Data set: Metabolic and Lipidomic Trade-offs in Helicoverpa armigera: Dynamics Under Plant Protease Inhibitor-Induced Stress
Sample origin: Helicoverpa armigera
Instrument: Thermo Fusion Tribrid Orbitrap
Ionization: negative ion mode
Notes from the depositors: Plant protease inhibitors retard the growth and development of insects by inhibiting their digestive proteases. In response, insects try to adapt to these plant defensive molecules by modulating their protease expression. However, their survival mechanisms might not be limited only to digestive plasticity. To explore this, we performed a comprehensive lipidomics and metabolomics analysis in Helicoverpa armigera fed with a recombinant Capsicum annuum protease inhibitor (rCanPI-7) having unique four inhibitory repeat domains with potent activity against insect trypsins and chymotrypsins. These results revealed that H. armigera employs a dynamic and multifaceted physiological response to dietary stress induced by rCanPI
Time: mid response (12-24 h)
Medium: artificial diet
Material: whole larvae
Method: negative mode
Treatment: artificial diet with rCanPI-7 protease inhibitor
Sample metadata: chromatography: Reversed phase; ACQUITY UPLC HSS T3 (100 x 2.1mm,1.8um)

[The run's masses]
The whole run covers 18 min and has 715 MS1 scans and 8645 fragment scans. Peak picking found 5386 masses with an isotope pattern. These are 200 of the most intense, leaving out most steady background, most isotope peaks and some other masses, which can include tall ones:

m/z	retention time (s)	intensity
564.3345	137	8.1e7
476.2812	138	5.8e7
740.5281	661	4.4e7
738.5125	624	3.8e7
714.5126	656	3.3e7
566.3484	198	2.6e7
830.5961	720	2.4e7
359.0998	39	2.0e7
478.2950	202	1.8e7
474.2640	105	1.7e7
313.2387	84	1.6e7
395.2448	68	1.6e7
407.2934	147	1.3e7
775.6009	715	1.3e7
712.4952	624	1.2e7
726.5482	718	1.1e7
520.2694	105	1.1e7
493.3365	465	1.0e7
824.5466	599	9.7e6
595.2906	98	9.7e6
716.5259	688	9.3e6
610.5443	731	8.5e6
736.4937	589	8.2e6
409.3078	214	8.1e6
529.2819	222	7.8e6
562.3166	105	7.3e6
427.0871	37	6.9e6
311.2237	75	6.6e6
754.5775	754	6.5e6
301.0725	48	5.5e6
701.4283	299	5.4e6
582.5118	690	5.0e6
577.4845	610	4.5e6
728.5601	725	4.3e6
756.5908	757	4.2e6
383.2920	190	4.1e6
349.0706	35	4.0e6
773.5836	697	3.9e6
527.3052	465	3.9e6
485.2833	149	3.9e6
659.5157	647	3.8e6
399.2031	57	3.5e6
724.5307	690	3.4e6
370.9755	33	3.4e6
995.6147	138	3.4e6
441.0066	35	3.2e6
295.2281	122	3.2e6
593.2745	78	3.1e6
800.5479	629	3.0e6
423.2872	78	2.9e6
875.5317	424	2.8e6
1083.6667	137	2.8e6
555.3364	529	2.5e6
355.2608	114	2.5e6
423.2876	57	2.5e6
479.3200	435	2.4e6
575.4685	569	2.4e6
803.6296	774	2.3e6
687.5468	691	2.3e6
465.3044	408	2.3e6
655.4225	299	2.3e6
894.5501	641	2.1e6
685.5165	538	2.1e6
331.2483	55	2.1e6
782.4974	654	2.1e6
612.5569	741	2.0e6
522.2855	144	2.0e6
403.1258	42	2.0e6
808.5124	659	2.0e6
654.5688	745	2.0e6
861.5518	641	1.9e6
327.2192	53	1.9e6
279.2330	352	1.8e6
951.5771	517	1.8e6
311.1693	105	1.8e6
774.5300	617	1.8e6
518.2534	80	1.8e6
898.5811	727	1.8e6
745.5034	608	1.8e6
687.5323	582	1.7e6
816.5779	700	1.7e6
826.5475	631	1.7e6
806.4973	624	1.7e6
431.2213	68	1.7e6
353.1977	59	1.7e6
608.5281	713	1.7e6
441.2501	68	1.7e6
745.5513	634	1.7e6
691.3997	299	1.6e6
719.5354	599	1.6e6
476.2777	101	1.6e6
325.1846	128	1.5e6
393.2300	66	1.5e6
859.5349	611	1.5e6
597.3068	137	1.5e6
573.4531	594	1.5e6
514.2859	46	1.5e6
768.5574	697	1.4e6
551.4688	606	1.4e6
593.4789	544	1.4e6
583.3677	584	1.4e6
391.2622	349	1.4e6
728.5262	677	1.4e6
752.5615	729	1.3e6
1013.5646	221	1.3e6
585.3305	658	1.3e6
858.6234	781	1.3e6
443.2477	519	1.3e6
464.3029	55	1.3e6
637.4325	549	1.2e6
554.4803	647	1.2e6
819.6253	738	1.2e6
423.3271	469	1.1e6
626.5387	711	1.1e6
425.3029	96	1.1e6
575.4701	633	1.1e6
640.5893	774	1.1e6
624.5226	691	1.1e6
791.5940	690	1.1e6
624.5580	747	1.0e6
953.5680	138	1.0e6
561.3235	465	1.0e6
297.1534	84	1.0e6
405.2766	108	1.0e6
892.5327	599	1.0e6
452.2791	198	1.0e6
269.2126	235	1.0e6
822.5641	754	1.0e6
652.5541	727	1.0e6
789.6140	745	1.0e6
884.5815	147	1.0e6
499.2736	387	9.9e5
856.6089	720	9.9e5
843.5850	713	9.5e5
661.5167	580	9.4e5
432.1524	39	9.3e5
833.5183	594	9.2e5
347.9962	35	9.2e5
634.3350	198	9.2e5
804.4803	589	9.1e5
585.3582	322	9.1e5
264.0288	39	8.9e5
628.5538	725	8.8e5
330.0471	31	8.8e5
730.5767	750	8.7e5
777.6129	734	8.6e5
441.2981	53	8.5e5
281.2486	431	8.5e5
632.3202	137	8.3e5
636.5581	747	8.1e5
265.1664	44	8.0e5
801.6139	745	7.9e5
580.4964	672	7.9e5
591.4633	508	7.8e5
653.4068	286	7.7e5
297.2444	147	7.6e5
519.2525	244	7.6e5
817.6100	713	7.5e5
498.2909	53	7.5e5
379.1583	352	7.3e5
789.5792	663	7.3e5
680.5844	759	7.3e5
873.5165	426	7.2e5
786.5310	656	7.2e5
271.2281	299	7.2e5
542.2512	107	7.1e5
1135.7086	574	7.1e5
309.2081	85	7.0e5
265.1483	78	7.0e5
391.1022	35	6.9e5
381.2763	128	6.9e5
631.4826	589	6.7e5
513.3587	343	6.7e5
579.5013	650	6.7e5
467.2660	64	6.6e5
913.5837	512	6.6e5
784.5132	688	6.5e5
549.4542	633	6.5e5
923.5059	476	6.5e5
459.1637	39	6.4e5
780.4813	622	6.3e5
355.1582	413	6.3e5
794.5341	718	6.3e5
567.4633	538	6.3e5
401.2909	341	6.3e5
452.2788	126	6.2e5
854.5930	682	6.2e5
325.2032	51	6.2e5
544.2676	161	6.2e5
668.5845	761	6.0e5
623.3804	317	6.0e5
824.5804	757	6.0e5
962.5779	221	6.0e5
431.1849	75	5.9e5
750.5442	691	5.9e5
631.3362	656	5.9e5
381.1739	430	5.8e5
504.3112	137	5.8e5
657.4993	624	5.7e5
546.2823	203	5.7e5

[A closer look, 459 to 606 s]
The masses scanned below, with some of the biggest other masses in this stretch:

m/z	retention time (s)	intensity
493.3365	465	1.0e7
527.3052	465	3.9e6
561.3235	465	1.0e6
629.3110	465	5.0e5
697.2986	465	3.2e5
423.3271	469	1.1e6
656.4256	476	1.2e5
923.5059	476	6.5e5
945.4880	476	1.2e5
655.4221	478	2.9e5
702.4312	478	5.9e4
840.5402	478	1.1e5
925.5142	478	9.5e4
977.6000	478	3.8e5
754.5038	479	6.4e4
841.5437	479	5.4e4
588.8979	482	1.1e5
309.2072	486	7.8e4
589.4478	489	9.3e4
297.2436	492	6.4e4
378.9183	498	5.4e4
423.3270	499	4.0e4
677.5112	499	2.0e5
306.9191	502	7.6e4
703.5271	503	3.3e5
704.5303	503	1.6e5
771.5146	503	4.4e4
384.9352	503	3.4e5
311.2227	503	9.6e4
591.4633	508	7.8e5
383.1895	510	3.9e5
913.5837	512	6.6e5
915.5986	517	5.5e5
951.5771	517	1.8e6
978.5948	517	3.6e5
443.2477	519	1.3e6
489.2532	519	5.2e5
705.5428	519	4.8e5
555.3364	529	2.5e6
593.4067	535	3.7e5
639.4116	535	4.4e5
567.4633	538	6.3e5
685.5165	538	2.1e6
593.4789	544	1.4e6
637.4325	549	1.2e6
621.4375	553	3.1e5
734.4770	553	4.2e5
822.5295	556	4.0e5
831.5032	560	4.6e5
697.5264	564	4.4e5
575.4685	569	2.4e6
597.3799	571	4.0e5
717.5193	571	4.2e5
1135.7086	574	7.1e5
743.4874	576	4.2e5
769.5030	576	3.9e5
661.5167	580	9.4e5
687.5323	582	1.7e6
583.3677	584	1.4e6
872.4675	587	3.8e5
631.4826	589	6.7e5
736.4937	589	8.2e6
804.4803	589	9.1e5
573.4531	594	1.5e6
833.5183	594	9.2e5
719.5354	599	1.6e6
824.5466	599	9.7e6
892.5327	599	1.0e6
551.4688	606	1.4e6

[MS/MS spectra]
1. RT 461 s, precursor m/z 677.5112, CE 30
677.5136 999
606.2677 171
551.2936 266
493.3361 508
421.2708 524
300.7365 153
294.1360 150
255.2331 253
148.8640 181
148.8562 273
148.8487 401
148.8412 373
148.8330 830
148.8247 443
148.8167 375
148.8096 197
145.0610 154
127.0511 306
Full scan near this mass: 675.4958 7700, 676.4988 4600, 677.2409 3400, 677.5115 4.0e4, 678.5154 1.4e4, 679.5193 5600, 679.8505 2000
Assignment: Tentative composition C39H69N2O7-. A better scan would help confirm this. Some main peaks are unassigned, so the spectrum may be mixed.

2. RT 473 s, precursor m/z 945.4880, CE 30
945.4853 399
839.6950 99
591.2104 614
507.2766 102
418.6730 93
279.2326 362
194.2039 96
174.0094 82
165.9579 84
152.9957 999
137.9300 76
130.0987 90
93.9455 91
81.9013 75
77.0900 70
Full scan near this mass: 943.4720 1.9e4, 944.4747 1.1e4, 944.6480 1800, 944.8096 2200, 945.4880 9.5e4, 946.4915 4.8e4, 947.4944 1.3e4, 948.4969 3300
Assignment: DLCL 36:4, CCCCCC=CC=CCCCCCCCCC(=O)OCC(O)COP(=O)(O)OCC(O)COP(=O)(O)OCC(O)COC(=O)CCCCCCCCC=CC=CCCCCC or a close isomer (C45H82O15P2, [M+Na-2H]-). Class: Glycerophospholipids. Another ion of the same compound would help confirm this.
Assigned peaks: 279.2326 C18H31O2-; 945.4853 precursor

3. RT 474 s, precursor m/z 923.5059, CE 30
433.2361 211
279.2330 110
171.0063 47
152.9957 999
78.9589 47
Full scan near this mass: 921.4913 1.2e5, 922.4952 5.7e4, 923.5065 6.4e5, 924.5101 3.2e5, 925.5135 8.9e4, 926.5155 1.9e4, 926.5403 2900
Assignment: Comes out with scan 2, and the two masses fit one molecule, C45H82O15P2, as [M+Na-2H]- there and [M-H]- here. The ion is then C45H81O15P2-.
Assigned peaks: 78.9589 O3P-; 152.9957 C3H6O5P-; 171.0063 C3H8O6P-; 279.2330 C18H31O2-; 433.2361 C21H38O7P-

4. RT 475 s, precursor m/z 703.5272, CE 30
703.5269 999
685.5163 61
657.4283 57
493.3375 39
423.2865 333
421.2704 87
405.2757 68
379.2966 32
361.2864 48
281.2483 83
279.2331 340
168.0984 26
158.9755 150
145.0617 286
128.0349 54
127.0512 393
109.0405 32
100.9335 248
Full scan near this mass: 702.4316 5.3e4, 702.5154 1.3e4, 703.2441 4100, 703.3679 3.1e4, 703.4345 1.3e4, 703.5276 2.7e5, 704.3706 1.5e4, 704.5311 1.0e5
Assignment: Tentative composition C41H71N2O7-.
Assigned peaks: 109.0405 C5H5N2O-; 127.0512 C5H7N2O2-; 128.0349 C5H6NO3-; 145.0617 C5H9N2O3-; 279.2331 C18H31O2-; 281.2483 C18H33O2-; 361.2864 C22H37N2O2-; 379.2966 C22H39N2O3-; 405.2757 C23H37N2O4-; 421.2704 C23H37N2O5-; 423.2865 C23H39N2O5-; 685.5163 C41H69N2O6- (H2O lost); 703.5269 precursor

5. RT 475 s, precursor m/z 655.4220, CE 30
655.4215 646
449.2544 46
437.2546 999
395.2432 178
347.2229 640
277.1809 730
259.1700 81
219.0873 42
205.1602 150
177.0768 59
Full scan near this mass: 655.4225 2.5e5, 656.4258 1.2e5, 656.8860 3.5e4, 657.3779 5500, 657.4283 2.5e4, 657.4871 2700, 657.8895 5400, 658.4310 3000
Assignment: Tentatively CC(C)(C)c1cc(CCC(=O)OCC(CO)(CO)COC(=O)CCc2cc(C(C)(C)C)c(O)c(C(C)(C)C)c2)cc(C(C)(C)C)c1O or a related isomer (C39H60O8, [M-H]-). Class: Benzene and substituted derivatives.
Candidates for C39H60O8 [M-H]-, with the chance of each: 38% CC(C)(C)c1cc(CCC(=O)OCC(CO)(CO)COC(=O)CCc2cc(C(C)(C)C)c(O)c(C(C)(C)C)c2)cc(C(C)(C)C)c1O; 62% something else
Assigned peaks: 177.0768 C7H13O5-; 205.1602 C14H21O-; 219.0873 C9H15O6-; 259.1700 C17H23O2-; 277.1809 C17H25O3-; 347.2229 C21H31O4-; 395.2432 C22H35O6-; 437.2546 C24H37O7-; 449.2544 C25H37O7-; 655.4215 precursor

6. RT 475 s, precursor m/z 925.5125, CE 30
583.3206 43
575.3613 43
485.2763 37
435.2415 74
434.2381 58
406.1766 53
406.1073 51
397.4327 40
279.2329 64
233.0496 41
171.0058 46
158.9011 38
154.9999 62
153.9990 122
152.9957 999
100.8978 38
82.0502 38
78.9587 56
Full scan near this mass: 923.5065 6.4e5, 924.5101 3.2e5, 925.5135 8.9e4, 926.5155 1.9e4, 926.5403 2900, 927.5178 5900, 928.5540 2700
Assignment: DLCL 36:4, CCCCCC=CC=CCCCCCCCCC(=O)OCC(O)COP(=O)(O)OCC(O)COP(=O)(O)OCC(O)COC(=O)CCCCCCCCC=CC=CCCCCC or a close isomer (C45H82O15P2, [M-H]-). Class: Glycerophospholipids. The selected precursor is its M+2 isotope peak.

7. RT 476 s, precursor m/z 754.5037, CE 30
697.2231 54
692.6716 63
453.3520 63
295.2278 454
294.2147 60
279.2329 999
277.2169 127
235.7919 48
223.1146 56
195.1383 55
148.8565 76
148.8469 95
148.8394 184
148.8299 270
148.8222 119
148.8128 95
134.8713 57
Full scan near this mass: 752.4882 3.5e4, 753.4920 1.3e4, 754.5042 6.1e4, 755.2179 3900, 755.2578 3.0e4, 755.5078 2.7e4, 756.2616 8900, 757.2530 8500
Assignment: Probably PE 36:4;O, C41H74NO9P, as [M-H]-.
Assigned peaks: 195.1383 C12H19O2-; 277.2169 C18H29O2-; 279.2329 C18H31O2-; 295.2278 C18H31O3-; 453.3520 C27H50O3P-

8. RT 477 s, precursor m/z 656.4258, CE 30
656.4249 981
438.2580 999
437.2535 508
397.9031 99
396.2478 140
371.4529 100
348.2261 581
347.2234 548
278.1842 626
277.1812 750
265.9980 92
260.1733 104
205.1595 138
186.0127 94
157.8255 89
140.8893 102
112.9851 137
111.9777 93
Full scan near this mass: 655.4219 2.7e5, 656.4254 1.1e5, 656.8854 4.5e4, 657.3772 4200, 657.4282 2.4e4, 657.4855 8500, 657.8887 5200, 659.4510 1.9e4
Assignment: Composition C39H59O8-; not identified further. The selected precursor is its M+1 isotope peak.

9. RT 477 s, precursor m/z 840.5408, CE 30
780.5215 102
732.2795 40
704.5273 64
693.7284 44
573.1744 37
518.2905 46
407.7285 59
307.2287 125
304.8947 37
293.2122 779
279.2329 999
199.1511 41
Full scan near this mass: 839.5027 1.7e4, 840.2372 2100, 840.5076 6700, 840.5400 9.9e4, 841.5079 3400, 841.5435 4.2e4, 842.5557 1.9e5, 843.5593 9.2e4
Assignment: Probably PC 36:5;O, C44H78NO9P, as [M+HCOO]-.
Assigned peaks: 279.2329 C18H31O2-; 293.2122 C18H29O3-; 307.2287 C19H31O3-; 518.2905 C25H45NO8P-; 704.5273 C38H75NO8P- (C7H4O3 lost); 780.5215 C43H75NO9P- (C2H4O2 lost)

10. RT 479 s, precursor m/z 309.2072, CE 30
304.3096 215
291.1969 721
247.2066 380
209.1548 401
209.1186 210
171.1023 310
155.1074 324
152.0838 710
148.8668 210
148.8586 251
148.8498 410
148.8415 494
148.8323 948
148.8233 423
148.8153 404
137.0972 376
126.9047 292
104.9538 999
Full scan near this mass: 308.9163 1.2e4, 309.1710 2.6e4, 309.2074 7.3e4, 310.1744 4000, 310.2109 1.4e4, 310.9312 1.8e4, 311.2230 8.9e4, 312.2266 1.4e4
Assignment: Composition C18H29O4-; not identified further. Some main peaks are unassigned, so the spectrum may be mixed.

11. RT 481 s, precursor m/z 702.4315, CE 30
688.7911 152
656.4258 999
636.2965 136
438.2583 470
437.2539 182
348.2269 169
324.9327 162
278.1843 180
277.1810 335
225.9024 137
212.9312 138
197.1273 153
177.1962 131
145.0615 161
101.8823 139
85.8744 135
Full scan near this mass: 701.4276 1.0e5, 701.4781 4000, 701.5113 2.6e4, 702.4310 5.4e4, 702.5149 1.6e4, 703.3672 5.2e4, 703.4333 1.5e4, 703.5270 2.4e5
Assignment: Tentative composition C40H61O10-. The selected precursor is its M+1 isotope peak.

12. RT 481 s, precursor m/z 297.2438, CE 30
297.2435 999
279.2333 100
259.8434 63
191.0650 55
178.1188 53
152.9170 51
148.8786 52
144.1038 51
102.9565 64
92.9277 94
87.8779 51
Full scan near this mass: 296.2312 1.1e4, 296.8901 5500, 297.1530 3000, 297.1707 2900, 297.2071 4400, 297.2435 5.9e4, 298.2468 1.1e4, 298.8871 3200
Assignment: Composition C18H33O3-; not identified further.

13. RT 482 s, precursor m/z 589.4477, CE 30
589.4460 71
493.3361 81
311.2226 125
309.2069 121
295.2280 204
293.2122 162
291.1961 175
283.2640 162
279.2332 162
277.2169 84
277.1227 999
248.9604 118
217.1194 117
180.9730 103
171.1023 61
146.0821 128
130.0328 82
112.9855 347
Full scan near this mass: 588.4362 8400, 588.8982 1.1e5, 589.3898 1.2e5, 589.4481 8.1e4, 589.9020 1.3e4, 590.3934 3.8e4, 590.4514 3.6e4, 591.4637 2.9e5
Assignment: Tentative composition C36H61O6-. The spectrum may be mixed.
Assigned peaks: 171.1023 C9H15O3-; 277.1227 C19H17O2-; 277.2169 C18H29O2-; 279.2332 C18H31O2-; 283.2640 C18H35O2-; 291.1961 C18H27O3-; 293.2122 C18H29O3-; 295.2280 C18H31O3-; 309.2069 C18H29O4-; 311.2226 C18H31O4-; 589.4460 precursor

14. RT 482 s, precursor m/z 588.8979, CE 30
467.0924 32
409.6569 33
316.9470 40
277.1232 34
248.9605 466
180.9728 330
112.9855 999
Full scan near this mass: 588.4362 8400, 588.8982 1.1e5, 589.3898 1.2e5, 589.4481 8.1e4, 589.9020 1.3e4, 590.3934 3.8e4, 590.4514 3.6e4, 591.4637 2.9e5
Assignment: Reads as inorganic or metal-containing ion. The spectrum may be mixed.

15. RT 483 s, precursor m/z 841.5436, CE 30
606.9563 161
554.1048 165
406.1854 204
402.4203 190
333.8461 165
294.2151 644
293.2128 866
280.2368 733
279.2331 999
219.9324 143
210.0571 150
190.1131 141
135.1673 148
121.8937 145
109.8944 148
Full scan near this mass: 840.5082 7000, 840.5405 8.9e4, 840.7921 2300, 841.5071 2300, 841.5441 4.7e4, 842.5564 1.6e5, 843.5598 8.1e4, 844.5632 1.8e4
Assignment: Tentative composition C45H79NO11P-. The selected precursor is its M+1 isotope peak.

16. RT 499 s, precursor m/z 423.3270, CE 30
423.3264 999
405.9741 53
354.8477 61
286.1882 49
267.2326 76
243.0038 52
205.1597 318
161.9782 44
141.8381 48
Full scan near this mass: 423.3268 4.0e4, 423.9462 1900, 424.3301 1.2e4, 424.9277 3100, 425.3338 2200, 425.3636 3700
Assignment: C29H43O2-; most likely C29H44O2 as [M-H]-. No structure assigned. Class: Benzene and substituted derivatives.
Assigned peaks: 205.1597 C14H21O-; 267.2326 C17H31O2- (C12H12 lost); 423.3264 precursor

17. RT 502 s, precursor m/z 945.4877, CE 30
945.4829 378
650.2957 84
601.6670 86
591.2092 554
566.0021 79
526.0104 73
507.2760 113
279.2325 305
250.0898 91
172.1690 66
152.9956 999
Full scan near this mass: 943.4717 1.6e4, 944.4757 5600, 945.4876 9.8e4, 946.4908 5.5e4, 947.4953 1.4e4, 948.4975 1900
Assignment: DLCL 36:4, CCCCCC=CC=CCCCCCCCCC(=O)OCC(O)COP(=O)(O)OCC(O)COP(=O)(O)OCC(O)COC(=O)CCCCCCCCC=CC=CCCCCC or a close isomer (C45H82O15P2, [M+Na-2H]-). Class: Glycerophospholipids. Another ion of the same compound would help confirm this.
Assigned peaks: 279.2325 C18H31O2-; 945.4829 precursor

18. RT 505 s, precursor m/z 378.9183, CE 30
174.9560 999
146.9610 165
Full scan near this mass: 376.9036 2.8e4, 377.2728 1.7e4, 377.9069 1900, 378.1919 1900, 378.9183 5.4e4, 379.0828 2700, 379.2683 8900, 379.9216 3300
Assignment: Reads as inorganic or metal-containing ion.

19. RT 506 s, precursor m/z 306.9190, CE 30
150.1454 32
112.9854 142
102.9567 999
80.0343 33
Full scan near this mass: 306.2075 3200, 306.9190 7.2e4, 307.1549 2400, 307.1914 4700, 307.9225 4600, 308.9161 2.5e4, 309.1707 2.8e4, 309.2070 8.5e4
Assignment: Reads as inorganic or metal-containing ion.

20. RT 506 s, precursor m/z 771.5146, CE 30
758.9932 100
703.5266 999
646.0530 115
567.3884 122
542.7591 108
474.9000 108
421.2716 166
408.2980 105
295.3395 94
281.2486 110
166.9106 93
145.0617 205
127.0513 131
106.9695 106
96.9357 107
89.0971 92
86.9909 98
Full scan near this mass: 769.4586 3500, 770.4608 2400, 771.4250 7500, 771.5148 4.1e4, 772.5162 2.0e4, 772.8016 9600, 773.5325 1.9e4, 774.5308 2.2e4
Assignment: Unassigned.

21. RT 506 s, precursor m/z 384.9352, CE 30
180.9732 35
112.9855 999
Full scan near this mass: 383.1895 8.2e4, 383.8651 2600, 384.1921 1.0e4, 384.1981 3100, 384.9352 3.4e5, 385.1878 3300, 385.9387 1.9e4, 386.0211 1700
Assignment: Reads as salt cluster ion (C6O6F9Na2-).

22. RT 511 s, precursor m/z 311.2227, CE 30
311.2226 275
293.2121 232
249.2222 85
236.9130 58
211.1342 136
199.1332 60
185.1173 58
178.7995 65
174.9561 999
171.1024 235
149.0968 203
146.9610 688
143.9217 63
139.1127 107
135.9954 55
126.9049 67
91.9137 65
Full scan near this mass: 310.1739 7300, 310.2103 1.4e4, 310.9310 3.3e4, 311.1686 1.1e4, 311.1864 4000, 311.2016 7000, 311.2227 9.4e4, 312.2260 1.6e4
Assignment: Tentative composition C18H31O4-.

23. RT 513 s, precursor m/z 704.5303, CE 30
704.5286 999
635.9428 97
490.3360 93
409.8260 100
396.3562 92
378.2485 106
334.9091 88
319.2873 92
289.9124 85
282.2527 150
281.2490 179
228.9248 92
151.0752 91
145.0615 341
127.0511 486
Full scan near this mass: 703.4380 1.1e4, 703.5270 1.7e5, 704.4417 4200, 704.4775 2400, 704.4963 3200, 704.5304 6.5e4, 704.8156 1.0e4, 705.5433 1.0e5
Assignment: No confident match or formula.

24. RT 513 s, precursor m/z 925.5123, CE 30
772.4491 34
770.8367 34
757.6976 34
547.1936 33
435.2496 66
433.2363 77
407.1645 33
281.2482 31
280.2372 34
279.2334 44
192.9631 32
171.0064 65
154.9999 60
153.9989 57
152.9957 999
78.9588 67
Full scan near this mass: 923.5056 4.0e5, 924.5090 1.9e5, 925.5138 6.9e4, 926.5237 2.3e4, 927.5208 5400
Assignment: DLCL 36:4, CCCCCC=CC=CCCCCCCCCC(=O)OCC(O)COP(=O)(O)OCC(O)COP(=O)(O)OCC(O)COC(=O)CCCCCCCCC=CC=CCCCCC or a close isomer (C45H82O15P2, [M-H]-). Class: Glycerophospholipids. The selected precursor is its M+2 isotope peak.

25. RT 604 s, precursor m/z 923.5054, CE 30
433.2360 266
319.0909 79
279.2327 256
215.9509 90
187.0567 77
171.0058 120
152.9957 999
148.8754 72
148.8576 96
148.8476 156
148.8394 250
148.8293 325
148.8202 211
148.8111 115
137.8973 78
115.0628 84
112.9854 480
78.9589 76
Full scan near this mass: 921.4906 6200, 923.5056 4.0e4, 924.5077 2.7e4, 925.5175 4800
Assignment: This mass peaks at the same time as that of scan 2, and together they fit one molecule, C45H82O15P2, as [M+Na-2H]- there and [M-H]- here. DLCL 36:4, CCCCCC=CC=CCCCCCCCCC(=O)OCC(O)COP(=O)(O)OCC(O)COP(=O)(O)OCC(O)COC(=O)CCCCCCCCC=CC=CCCCCC or a close isomer (C45H82O15P2, [M-H]-). Class: Glycerophospholipids. A better scan would help confirm this.
Candidates for C45H82O15P2 [M-H]-, with the chance of each: 38% DLCL 36:4, CCCCCC=CC=CCCCCCCCCC(=O)OCC(O)COP(=O)(O)OCC(O)COP(=O)(O)OCC(O)COC(=O)CCCCCCCCC=CC=CCCCCC; 62% something else
Assigned peaks: 78.9589 O3P-; 152.9957 C3H6O5P-; 171.0058 C3H8O6P-; 279.2327 C18H31O2-; 433.2360 C21H38O7P-

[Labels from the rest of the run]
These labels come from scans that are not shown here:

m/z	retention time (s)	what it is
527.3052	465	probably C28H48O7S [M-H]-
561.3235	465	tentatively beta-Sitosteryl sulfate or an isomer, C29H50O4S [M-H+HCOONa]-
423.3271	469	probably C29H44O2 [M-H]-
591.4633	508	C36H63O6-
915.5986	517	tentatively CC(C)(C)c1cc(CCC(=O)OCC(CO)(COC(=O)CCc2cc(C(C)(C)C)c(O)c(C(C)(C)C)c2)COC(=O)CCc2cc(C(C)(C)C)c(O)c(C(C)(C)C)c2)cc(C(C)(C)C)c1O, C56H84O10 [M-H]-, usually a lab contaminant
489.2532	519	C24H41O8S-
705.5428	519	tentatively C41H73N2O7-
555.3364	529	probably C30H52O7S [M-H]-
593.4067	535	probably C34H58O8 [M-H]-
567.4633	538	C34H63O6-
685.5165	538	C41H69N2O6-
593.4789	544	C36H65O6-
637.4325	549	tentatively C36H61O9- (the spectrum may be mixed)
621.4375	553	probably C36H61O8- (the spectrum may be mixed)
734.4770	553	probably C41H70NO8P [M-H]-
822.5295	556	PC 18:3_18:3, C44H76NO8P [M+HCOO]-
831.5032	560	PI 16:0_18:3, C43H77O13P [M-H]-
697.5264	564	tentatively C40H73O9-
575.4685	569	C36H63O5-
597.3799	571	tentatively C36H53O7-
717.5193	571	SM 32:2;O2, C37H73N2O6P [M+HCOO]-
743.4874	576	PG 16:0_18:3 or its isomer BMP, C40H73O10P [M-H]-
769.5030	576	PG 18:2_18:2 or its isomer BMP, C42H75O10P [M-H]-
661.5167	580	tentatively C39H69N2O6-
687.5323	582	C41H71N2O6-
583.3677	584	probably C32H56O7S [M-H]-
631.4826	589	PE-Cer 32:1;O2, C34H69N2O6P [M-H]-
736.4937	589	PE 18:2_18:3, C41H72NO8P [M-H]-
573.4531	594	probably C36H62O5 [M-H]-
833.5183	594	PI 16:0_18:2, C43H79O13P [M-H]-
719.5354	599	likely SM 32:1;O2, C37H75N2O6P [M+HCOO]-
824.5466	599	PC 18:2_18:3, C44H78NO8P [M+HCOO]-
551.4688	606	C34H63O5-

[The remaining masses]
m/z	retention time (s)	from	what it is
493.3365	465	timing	probably [M-H]- of the molecule that gives 561.3235 (tentatively beta-Sitosteryl sulfate or an isomer)
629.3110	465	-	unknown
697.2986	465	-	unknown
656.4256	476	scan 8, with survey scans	probably an isotope peak of 655.4221
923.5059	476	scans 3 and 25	likely DLCL 36:4 or an isomer, C45H82O15P2 [M-H]-
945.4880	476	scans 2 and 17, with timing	probably [M+Na-2H]- of the molecule that gives 923.5059 (likely DLCL 36:4 or an isomer)
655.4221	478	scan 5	tentatively CC(C)(C)c1cc(CCC(=O)OCC(CO)(CO)COC(=O)CCc2cc(C(C)(C)C)c(O)c(C(C)(C)C)c2)cc(C(C)(C)C)c1O or an isomer, C39H60O8 [M-H]-, usually a lab contaminant
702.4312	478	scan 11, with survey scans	probably an isotope peak of 701.4278
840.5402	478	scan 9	likely PC 36:5;O, C44H78NO9P [M+HCOO]-
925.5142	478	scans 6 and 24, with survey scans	probably an isotope peak of 923.5059
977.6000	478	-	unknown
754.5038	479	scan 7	likely PE 36:4;O, C41H74NO9P [M-H]-
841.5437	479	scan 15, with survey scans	probably an isotope peak of 840.5402
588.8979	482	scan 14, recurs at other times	probably an inorganic or metal-containing ion (perhaps background, or a peak's tail)
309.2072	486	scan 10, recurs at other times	probably C18H29O4- (the spectrum may be mixed) (perhaps background, or a peak's tail)
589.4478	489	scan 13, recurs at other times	tentatively C36H61O6- (the spectrum may be mixed) (perhaps background, or a peak's tail)
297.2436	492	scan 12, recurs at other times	probably C18H33O3- (perhaps background, or a peak's tail)
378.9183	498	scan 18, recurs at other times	probably an inorganic or metal-containing ion (perhaps background, or a peak's tail)
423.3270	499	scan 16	probably C29H44O2 [M-H]-
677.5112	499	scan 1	tentatively C39H69N2O7- (the spectrum may be mixed)
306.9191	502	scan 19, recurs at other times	probably an inorganic or metal-containing ion (perhaps background, or a peak's tail)
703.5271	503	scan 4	tentatively C41H71N2O7-
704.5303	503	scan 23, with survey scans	probably an isotope peak of 703.5271
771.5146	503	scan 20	unknown
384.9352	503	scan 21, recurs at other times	probably a salt cluster ion (perhaps background, or a peak's tail)
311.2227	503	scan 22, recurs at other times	tentatively C18H31O4- (perhaps background, or a peak's tail)
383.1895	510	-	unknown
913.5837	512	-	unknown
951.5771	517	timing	probably [M+Cl]- of the molecule that gives 915.5986 (C56H84O10), usually a lab contaminant
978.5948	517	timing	probably [M+NO3]- of the molecule that gives 915.5986 (C56H84O10), usually a lab contaminant
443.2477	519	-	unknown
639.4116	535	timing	probably [M+HCOO]- of the molecule that gives 593.4067 (C34H58O8)
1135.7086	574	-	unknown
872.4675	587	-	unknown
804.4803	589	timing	probably [M-H+HCOONa]- of the molecule that gives 736.4937 (PE 18:2_18:3)
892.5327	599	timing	probably [M+HCOO+HCOONa]- of the molecule that gives 824.5466 (PC 18:2_18:3)

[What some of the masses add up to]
- At 465 s, 2 masses probably come from one molecule, tentatively beta-Sitosteryl sulfate or an isomer (C29H50O4S): 561.3235 [M-H+HCOONa]- and 493.3365 [M-H]-.
- At 476 s, 2 masses probably come from one molecule, likely DLCL 36:4 or an isomer (C45H82O15P2): 923.5059 [M-H]- and 945.4880 [M+Na-2H]-.
- At 517 s, 3 masses probably come from one molecule, tentatively CC(C)(C)c1cc(CCC(=O)OCC(CO)(COC(=O)CCc2cc(C(C)(C)C)c(O)c(C(C)(C)C)c2)COC(=O)CCc2cc(C(C)(C)C)c(O)c(C(C)(C)C)c2)cc(C(C)(C)C)c1O (C56H84O10), usually a lab contaminant: 915.5986 [M-H]-, 951.5771 [M+Cl]- and 978.5948 [M+NO3]-.
- At 535 s, 2 masses probably come from one molecule, C34H58O8: 593.4067 [M-H]- and 639.4116 [M+HCOO]-.
- At 589 s, 2 masses probably come from one molecule, PE 18:2_18:3 (C41H72NO8P): 736.4937 [M-H]- and 804.4803 [M-H+HCOONa]-.
- At 599 s, 2 masses probably come from one molecule, PC 18:2_18:3 (C44H78NO8P): 824.5466 [M+HCOO]- and 892.5327 [M+HCOO+HCOONa]-.